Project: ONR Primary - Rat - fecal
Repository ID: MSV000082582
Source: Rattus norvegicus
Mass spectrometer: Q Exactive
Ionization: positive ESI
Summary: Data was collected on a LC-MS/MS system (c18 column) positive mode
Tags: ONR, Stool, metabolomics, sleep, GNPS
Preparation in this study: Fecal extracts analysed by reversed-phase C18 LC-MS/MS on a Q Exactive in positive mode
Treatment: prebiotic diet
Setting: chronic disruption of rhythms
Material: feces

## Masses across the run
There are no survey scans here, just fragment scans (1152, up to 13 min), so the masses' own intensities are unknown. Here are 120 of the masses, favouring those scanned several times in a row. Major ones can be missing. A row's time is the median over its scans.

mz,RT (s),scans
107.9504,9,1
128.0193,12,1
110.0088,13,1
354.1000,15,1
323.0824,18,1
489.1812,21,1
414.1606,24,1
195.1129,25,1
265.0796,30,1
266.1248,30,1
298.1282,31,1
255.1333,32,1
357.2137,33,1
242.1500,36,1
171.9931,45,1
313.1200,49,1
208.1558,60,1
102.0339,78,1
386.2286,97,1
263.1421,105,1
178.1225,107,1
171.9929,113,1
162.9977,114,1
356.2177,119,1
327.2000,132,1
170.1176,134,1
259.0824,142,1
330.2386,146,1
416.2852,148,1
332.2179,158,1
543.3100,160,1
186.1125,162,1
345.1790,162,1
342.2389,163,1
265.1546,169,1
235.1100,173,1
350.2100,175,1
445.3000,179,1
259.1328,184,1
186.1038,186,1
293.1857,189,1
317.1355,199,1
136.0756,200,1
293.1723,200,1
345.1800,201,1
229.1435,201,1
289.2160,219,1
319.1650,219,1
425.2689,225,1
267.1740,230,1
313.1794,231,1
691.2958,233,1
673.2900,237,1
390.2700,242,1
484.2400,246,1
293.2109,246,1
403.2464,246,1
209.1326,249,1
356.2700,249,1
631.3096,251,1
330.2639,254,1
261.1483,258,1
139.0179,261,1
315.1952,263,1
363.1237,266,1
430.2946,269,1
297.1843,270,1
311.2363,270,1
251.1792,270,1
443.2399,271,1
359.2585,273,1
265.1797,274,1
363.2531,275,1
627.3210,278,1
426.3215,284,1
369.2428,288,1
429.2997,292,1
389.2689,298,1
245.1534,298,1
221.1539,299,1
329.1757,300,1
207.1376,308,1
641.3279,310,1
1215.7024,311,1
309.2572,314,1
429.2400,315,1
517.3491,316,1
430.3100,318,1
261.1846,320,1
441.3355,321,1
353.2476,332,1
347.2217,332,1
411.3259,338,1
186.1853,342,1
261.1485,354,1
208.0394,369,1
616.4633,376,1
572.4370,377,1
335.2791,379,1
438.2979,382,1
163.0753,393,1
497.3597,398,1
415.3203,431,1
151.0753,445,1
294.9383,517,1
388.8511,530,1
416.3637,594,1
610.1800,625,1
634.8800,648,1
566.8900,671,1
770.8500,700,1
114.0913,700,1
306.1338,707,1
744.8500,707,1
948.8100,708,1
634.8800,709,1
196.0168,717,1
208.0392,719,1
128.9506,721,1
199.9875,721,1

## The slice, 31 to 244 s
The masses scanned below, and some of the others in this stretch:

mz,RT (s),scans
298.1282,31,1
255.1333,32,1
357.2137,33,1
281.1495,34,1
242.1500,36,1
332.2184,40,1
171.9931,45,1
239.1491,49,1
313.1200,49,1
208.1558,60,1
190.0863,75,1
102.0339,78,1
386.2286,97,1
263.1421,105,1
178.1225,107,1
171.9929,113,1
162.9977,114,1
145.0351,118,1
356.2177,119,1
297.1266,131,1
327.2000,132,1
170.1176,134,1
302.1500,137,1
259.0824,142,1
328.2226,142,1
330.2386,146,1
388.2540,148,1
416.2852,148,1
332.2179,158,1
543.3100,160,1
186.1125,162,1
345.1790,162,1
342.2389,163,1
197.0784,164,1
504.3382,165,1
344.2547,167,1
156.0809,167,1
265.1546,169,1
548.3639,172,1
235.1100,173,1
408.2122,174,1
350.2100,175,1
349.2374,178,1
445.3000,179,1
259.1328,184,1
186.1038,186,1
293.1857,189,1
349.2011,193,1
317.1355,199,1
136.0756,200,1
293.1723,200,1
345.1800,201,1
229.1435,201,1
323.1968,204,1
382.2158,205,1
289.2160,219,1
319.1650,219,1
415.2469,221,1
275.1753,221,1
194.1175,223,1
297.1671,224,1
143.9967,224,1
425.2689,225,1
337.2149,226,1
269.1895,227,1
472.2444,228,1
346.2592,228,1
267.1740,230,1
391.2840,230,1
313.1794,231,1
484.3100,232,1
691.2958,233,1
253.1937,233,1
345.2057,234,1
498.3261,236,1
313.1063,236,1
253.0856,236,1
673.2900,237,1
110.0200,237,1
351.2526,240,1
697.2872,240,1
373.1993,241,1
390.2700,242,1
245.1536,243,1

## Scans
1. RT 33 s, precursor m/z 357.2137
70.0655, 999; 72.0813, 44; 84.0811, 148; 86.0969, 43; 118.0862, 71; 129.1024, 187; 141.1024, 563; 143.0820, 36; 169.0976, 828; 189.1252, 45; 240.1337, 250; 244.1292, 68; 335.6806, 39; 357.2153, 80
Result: C16H29N4O5+; most likely C16H28N4O5 as [M+H]+. No structure assigned.
Peak formulas, by exact mass: 70.0655 C4H8N+; 72.0813 C4H10N+; 84.0811 C5H10N+; 86.0969 C5H12N+; 118.0862 C5H12NO2+; 129.1024 C6H13N2O+; 141.1024 C7H13N2O+; 169.0976 C8H13N2O2+; 240.1337 C11H18N3O3+; 244.1292 C10H18N3O4+; 357.2153 C16H29N4O5+ (precursor)
Candidates for C16H28N4O5 [M+H]+, with the chance of each: 0.22 CC(NC(=O)C(C)NC(=O)C1CCCN1)C(=O)NC(C(=O)O)C(C)C (in silico); 0.78 none of these

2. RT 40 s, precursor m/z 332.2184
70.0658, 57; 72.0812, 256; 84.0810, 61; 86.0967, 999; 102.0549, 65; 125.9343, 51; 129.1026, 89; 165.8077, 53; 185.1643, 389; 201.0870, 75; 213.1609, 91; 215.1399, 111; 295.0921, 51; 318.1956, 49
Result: C15H30N3O5+; most likely C15H29N3O5 as [M+H]+. No structure assigned.
Peak formulas, by exact mass: 70.0658 C4H8N+; 72.0812 C4H10N+; 84.0810 C5H10N+; 86.0967 C5H12N+; 102.0549 C4H8NO2+; 129.1026 C6H13N2O+; 185.1643 C10H21N2O+; 201.0870 C8H13N2O4+; 213.1609 C11H21N2O2+; 215.1399 C10H19N2O3+
Candidates for C15H29N3O5 [M+H]+, with the chance of each: 0.09 Leu-Val-Thr, CC(C)CC(N)C(=O)NC(C(=O)NC(C(=O)O)C(C)O)C(C)C; 0.03 Ile-Val-Thr, CCC(C)C(N)C(=O)NC(C(=O)NC(C(=O)O)C(C)O)C(C)C; 0.88 none of these

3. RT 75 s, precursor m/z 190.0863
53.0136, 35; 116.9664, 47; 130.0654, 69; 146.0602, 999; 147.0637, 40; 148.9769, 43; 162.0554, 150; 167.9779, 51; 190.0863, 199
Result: C11H12NO2+; most likely C11H11NO2 as [M+H]+. No structure assigned.
Peak formulas, by exact mass: 130.0654 C9H8N+ (C2H4O2 lost); 146.0602 C9H8NO+ (C2H4O lost); 162.0554 C9H8NO2+ (C2H4 lost); 190.0863 C11H12NO2+ (precursor)

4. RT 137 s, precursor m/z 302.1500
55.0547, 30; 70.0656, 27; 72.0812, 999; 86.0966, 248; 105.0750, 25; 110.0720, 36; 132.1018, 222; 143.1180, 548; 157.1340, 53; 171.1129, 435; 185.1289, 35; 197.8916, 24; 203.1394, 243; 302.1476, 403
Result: Ion formula probably C16H20N3O3+. This ion alone may not settle the call.
Peak formulas, by exact mass: 72.0812 C4H10N+; 86.0966 C5H12N+; 132.1018 C6H14NO2+; 143.1180 C7H15N2O+; 171.1129 C8H15N2O2+; 302.1476 C16H20N3O3+ (precursor)

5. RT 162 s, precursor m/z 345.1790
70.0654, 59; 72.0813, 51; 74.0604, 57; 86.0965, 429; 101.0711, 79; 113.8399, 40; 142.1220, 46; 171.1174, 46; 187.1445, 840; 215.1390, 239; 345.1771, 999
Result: By mass alone: 171.1174 C13H15+, 101.0711 C4H9N2O+, 86.0965 C5H12N+, 74.0604 C3H8NO+, 72.0813 C4H10N+, 70.0654 C4H8N+. No confident formula. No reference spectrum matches.

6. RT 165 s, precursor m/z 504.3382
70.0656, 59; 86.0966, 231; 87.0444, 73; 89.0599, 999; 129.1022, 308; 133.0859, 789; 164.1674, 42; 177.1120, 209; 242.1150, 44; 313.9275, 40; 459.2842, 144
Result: Ion formula C22H50NO11+; adduct and structure open.
Peak formulas, by exact mass: 87.0444 C4H7O2+; 89.0599 C4H9O2+; 133.0859 C6H13O3+; 177.1120 C8H17O4+

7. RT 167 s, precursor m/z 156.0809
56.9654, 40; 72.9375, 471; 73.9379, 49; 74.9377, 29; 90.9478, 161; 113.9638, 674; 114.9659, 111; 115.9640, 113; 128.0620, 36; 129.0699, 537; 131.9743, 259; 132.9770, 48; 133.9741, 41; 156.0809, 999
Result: Ion formula probably C11H10N+. Possibly formed in the source. Some main peaks are unassigned, so the spectrum may be mixed.

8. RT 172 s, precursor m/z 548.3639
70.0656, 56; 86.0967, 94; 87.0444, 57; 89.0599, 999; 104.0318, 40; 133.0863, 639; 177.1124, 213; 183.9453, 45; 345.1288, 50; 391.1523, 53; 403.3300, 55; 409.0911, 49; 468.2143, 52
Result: C24H54NO12+; most likely C24H50O12 as [M+NH4]+. No structure assigned.
Peak formulas, by exact mass: 87.0444 C4H7O2+; 89.0599 C4H9O2+; 133.0863 C6H13O3+; 177.1124 C8H17O4+
Candidates for C24H50O12 [M+NH4]+, with the chance of each: 0.13 CCOCCOCCOCCOCCOCCOCCOCCOCCOCCOCCOCCO (in silico); 0.87 none of these

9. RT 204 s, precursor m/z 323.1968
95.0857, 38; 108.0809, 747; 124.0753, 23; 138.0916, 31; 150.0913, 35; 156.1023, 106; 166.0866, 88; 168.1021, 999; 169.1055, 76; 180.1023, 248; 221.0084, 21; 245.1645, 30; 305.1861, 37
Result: Ion formula probably C17H27N2O4+.
Peak formulas, by exact mass: 108.0809 C7H10N+; 156.1023 C8H14NO2+; 166.0866 C9H12NO2+; 168.1021 C9H14NO2+; 180.1023 C10H14NO2+

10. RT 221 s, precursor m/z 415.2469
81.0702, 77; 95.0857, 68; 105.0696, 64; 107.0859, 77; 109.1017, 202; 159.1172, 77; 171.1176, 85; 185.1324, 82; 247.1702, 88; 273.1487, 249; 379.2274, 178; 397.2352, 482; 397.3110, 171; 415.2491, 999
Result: Ion formula C25H35O5+; adduct and structure open.
Peak formulas, by exact mass: 81.0702 C6H9+; 95.0857 C7H11+; 105.0696 C8H9+; 107.0859 C8H11+; 109.1017 C8H13+; 159.1172 C12H15+; 171.1176 C13H15+; 185.1324 C14H17+; 247.1702 C16H23O2+; 273.1487 C17H21O3+; 379.2274 C25H31O3+ (2 H2O lost); 415.2491 C25H35O5+ (precursor)

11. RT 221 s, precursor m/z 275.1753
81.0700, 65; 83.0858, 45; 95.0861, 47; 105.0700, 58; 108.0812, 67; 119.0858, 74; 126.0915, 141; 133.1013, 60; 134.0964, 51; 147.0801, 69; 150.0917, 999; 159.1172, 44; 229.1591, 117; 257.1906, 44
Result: Ion formula probably C16H23N2O2+. A better scan would help confirm this.
Peak formulas, by exact mass: 81.0700 C6H9+; 83.0858 C6H11+; 95.0861 C7H11+; 105.0700 C8H9+; 108.0812 C7H10N+; 119.0858 C9H11+; 126.0915 C7H12NO+; 133.1013 C10H13+; 134.0964 C9H12N+; 147.0801 C10H11O+; 150.0917 C9H12NO+; 159.1172 C12H15+

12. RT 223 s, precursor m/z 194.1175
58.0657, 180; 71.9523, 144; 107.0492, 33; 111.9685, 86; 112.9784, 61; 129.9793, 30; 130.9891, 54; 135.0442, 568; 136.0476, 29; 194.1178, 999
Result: C11H16NO2+; most likely C11H16NO2 as [M]+. No structure assigned.
Peak formulas, by exact mass: 58.0657 C3H8N+; 107.0492 C7H7O+ (C4H9NO lost); 135.0442 C8H7O2+ (C3H9N lost); 194.1178 C11H16NO2+ (precursor)
Candidates for C11H16NO2 [M]+, with the chance of each: 0.48 (4-carboxyphenyl)methyl-trimethylazanium, C[N+](C)(C)Cc1ccc(C(=O)O)cc1; 0.03 (3-carboxyphenyl)methyl-trimethylazanium, C[N+](C)(C)Cc1cccc(C(=O)O)c1; 0.49 none of these

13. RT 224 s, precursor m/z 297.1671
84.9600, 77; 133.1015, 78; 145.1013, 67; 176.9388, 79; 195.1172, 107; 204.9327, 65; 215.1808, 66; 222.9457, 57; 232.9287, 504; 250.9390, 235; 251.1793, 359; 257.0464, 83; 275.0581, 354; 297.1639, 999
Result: Likely inorganic or metal-containing ion. A better scan would help confirm this.

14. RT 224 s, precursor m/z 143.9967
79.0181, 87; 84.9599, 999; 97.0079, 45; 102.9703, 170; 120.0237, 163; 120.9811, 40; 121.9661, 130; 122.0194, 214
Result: Likely inorganic or metal-containing ion. A better scan would help confirm this.

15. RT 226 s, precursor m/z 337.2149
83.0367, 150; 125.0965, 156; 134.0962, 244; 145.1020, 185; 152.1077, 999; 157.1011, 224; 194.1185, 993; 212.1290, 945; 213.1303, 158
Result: Ion formula probably C21H30NaO2+. This ion alone may not settle the call.

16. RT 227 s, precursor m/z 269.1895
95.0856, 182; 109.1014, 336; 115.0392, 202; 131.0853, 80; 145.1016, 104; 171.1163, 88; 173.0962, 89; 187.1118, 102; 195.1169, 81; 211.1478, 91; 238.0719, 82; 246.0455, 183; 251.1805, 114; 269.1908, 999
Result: Ion formula probably C19H25O+.
Peak formulas, by exact mass: 95.0856 C7H11+; 109.1014 C8H13+; 131.0853 C10H11+; 145.1016 C11H13+; 171.1163 C13H15+ (C6H10O lost); 173.0962 C12H13O+ (C7H12 lost); 187.1118 C13H15O+ (C6H10 lost); 195.1169 C15H15+ (C4H10O lost); 211.1478 C16H19+ (C3H6O lost); 251.1805 C19H23+ (H2O lost); 269.1908 C19H25O+ (precursor)
Candidates for C19H24O [M+H]+, with the chance of each: 0.10 CC1CCC2C3=C(C=CC12C)C1CCC(=O)C=C1CC3; 0.08 CC12CCC3C(=CC=C4C=CCCC43C)C1CCC2=O; 0.05 CC12C=CC3=C4CCC(C=O)C=C4CCC3C1CCC2; 0.77 none of these

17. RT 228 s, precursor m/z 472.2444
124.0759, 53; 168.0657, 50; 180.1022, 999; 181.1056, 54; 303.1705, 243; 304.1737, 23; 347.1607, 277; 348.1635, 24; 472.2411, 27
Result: Ion formula probably C25H34N3O6+. A better scan would help confirm this.
Peak formulas, by exact mass: 124.0759 C7H10NO+; 168.0657 C8H10NO3+; 180.1022 C10H14NO2+; 303.1705 C17H23N2O3+; 347.1607 C18H23N2O5+; 472.2411 C25H34N3O6+ (precursor)

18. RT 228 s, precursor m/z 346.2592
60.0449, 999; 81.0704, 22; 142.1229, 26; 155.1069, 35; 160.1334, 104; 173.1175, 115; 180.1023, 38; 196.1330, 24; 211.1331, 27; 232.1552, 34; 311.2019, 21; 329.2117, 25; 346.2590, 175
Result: Ion formula probably C18H36NO5+. A better scan would help confirm this.
Peak formulas, by exact mass: 60.0449 C2H6NO+; 160.1334 C8H18NO2+; 173.1175 C9H17O3+; 346.2590 C18H36NO5+ (precursor)

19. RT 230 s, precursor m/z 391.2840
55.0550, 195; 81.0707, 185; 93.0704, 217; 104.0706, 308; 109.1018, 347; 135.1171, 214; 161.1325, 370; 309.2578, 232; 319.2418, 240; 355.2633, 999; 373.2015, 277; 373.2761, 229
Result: Ion formula C24H39O4+; adduct and structure open.
Peak formulas, by exact mass: 55.0550 C4H7+; 81.0707 C6H9+; 93.0704 C7H9+; 109.1018 C8H13+; 135.1171 C10H15+; 161.1325 C12H17+; 309.2578 C23H33+; 319.2418 C24H31+; 355.2633 C24H35O2+ (2 H2O lost)
Candidates for C24H38O4 [M+H]+, with the chance of each: 0.15 3beta-Hydroxy-11-oxo-5beta-cholan-24-oic Acid, CC(CCC(=O)O)C1CCC2C3CCC4CC(O)CCC4(C)C3C(=O)CC12C; 0.13 3a,7k-chenodeoxy-cholic-acid, CC(CCC(=O)O)C1CCC2C3C(=O)CC4CC(O)CCC4(C)C3CCC12C; 0.07 CC(CCC(=O)O)C1CCC2C3CCC4CCCCC4(C)C3C(=O)C(O)C12C; 0.06 12-Ketolithocholic acid, CC(CCC(=O)O)C1CCC2C3CCC4CC(O)CCC4(C)C3CC(=O)C12C; 0.04 CC(CCC(=O)O)C1CCC2C3CC(=O)C4CC(O)CCC4(C)C3CCC12C; 0.55 none of these

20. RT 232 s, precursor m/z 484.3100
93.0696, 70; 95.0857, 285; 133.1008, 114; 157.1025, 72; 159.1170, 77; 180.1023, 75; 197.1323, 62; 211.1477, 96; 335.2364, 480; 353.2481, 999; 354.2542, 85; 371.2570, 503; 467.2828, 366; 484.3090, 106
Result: Precursor loses NH3 to 467.2828. Candidate ion formulas, none certain: C26H46NO5S+ 0.53. If C26H46NO5S+: fragments: 467.2828 C26H43O5S+, 371.2570 C24H35O3+, 353.2481 C24H33O2+, 335.2364 C24H31O+, 211.1477 C16H19+, 197.1323 C15H17+, 180.1023 C10H14NO2+, 159.1170 C12H15+, 133.1008 C10H13+, 95.0857 C7H11+, 93.0696 C7H9+. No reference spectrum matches.

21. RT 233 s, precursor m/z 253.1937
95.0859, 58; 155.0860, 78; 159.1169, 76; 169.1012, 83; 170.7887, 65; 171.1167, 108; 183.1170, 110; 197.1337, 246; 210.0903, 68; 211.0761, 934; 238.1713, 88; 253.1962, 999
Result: By mass alone: 171.1167 C13H15+, 169.1012 C13H13+, 159.1169 C12H15+, 155.0860 C12H11+, 95.0859 C7H11+. No confident formula. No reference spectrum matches.

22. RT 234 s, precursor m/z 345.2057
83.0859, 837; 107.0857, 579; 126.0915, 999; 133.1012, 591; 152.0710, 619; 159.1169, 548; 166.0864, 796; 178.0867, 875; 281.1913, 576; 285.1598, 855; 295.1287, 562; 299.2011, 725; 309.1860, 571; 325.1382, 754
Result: Ion formula C21H29O4+; adduct and structure open. A better scan would help confirm this.
Peak formulas, by exact mass: 83.0859 C6H11+; 107.0857 C8H11+; 133.1012 C10H13+; 159.1169 C12H15+; 281.1913 C20H25O+ (CH2O2 + H2O lost); 299.2011 C20H27O2+ (CH2O2 lost); 309.1860 C21H25O2+ (2 H2O lost)

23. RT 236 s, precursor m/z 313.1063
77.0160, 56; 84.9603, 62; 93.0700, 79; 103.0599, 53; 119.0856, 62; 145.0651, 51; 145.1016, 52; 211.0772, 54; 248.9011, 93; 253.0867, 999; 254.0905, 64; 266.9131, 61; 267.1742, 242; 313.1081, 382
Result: Precursor loses C2H4O2 to 253.0867. By mass alone: 145.1016 C11H13+, 119.0856 C9H11+, 93.0700 C7H9+. Candidate ion formulas, none certain: C18H17O5+ 0.39. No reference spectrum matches.

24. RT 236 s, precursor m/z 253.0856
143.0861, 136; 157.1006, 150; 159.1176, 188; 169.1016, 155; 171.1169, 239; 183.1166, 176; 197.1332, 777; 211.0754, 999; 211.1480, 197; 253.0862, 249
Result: Ion formula probably C16H13O3+. A better scan would help confirm this.

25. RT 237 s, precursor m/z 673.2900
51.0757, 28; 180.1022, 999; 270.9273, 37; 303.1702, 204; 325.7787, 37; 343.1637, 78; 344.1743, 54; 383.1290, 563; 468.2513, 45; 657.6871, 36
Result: Candidate ion formulas, none certain: C41H41N2O7+ 0.12. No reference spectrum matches.

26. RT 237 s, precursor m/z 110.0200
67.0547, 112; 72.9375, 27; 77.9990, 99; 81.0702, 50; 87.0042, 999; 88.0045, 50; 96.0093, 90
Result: Likely inorganic or metal-containing ion. A better scan would help confirm this.

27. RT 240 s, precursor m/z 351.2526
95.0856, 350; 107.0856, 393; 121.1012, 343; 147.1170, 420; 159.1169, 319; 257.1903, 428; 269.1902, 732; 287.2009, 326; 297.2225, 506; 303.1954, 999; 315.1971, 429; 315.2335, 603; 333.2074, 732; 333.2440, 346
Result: Ion formula probably C21H35O4+.
Peak formulas, by exact mass: 95.0856 C7H11+; 107.0856 C8H11+; 121.1012 C9H13+; 147.1170 C11H15+; 159.1169 C12H15+; 257.1903 C18H25O+; 269.1902 C19H25O+; 287.2009 C19H27O2+; 297.2225 C21H29O+ (3 H2O lost); 303.1954 C19H27O3+; 315.2335 C21H31O2+ (2 H2O lost); 333.2440 C21H33O3+ (H2O lost)
Candidates for C21H34O4 [M+H]+, with the chance of each: 0.13 3alpha,20alpha,21-Trihydroxy-5beta-pregnane-11-one, CC12CC(=O)C3C(CCC4CC(O)CCC43C)C1CCC2C(O)CO; 0.06 Pregnanetriolone, CC(O)C1(O)CCC2C3CCC4CC(O)CCC4(C)C3C(=O)CC21C; 0.81 none of these

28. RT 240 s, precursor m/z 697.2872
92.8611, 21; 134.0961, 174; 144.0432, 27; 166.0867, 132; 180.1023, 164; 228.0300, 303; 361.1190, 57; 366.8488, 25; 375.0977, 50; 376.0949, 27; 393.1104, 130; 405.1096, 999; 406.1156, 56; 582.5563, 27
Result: By mass alone: 166.0867 C9H12NO2+, 134.0961 C9H12N+. No confident formula. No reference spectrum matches.

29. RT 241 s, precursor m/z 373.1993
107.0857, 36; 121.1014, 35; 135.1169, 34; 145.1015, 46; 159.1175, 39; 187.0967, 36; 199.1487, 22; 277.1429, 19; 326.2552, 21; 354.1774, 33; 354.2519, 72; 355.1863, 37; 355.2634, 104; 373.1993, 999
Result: C20H30NaO5+; most likely C20H30O5 as [M+Na]+. No structure assigned. A better scan would help confirm this.
Peak formulas, by exact mass: 107.0857 C8H11+; 121.1014 C9H13+; 135.1169 C10H15+; 145.1015 C11H13+; 159.1175 C12H15+; 187.0967 C9H15O4+; 199.1487 C15H19+; 277.1429 C16H21O4+ (C4H9NaO lost); 373.1993 C20H30NaO5+ (precursor)
Candidates for C20H30O5 [M+Na]+, with the chance of each: 0.07 kamebakaurin, C=C1C(=O)C23C(O)CC4C(C)(C)CCC(O)C4(CO)C2CCC1C3O; 0.04 Andrographolide, C=C1CCC2C(C)(CO)C(O)CCC2(C)C1CC=C1C(=O)OCC1O; 0.03 Isoscoparin H, C=C1C2CC(=O)C3C4(C)CCCC(C)(CO)C4CC(O)C3(C1O)C2O; 0.86 none of these

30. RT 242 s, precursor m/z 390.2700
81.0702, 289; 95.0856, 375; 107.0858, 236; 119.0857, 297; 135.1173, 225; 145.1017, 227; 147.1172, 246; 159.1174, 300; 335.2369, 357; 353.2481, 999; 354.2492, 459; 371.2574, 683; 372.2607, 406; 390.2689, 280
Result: Precursor loses H2O to 372.2607. By mass alone: 159.1174 C12H15+, 147.1172 C11H15+, 145.1017 C11H13+, 135.1173 C10H15+, 119.0857 C9H11+, 107.0858 C8H11+, 95.0856 C7H11+, 81.0702 C6H9+. No confident formula. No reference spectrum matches.

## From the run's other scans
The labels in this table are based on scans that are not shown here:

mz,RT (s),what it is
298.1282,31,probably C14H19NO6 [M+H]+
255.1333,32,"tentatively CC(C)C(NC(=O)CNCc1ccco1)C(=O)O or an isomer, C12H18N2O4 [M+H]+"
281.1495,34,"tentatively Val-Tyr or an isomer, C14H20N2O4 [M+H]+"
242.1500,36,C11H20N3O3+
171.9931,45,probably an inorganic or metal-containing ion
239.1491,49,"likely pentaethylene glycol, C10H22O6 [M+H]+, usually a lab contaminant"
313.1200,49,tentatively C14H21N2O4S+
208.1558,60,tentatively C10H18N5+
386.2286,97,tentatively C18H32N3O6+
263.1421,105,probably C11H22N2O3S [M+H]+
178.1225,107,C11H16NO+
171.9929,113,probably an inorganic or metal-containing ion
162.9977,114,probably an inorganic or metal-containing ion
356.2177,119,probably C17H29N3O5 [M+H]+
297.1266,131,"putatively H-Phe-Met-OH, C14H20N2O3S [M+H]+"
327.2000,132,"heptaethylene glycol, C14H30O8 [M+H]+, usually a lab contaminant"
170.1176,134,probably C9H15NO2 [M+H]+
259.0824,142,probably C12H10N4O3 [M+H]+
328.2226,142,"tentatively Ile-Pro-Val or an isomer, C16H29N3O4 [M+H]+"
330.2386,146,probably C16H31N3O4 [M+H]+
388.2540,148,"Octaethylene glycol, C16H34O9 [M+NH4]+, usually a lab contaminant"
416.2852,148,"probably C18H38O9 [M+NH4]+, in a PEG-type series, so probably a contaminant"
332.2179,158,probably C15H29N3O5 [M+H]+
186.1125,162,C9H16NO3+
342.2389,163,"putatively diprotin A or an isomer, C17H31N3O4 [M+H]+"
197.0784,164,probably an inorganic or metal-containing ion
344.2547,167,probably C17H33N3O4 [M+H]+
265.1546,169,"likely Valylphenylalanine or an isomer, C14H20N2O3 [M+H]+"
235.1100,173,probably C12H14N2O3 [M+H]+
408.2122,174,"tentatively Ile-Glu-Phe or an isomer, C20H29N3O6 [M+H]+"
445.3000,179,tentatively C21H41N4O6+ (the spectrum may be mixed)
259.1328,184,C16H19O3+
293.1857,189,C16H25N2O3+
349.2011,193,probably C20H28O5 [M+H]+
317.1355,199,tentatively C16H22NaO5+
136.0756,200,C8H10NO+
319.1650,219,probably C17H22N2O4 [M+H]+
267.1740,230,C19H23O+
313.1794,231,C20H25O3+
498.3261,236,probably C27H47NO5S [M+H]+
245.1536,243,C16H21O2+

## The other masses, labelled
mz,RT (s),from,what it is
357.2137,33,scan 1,probably C16H28N4O5 [M+H]+
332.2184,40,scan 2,probably C15H29N3O5 [M+H]+
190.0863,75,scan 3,probably C11H11NO2 [M+H]+
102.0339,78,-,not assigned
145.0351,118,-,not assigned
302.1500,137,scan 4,tentatively C16H20N3O3+
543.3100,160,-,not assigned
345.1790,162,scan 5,not assigned
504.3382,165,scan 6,"C22H50NO11+, in a PEG-type series, so probably a contaminant"
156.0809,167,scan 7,tentatively C11H10N+ (the spectrum may be mixed)
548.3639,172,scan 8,"probably C24H50O12 [M+NH4]+, in a PEG-type series, so probably a contaminant"
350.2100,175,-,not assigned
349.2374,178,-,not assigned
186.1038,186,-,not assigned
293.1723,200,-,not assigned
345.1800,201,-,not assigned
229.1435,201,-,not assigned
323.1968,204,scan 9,tentatively C17H27N2O4+
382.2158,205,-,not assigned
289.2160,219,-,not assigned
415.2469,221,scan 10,C25H35O5+
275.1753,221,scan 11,tentatively C16H23N2O2+
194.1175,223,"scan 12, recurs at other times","probably C11H16NO2 [M]+ (perhaps background, or a peak's tail)"
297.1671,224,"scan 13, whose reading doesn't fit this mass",not assigned
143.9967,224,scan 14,probably an inorganic or metal-containing ion
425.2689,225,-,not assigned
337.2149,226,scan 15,tentatively C21H30NaO2+
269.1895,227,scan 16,tentatively C19H25O+
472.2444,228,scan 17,tentatively C25H34N3O6+
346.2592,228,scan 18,tentatively C18H36NO5+
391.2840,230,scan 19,C24H39O4+
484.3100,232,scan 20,not assigned
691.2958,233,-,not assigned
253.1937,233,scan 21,not assigned
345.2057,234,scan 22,probably C21H29O4+
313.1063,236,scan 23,not assigned
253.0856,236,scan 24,tentatively C16H13O3+
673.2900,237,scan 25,not assigned
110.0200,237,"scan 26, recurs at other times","probably an inorganic or metal-containing ion (perhaps background, or a peak's tail)"
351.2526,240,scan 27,tentatively C21H35O4+
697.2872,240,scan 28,not assigned
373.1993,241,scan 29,probably C20H30O5 [M+Na]+
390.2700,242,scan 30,not assigned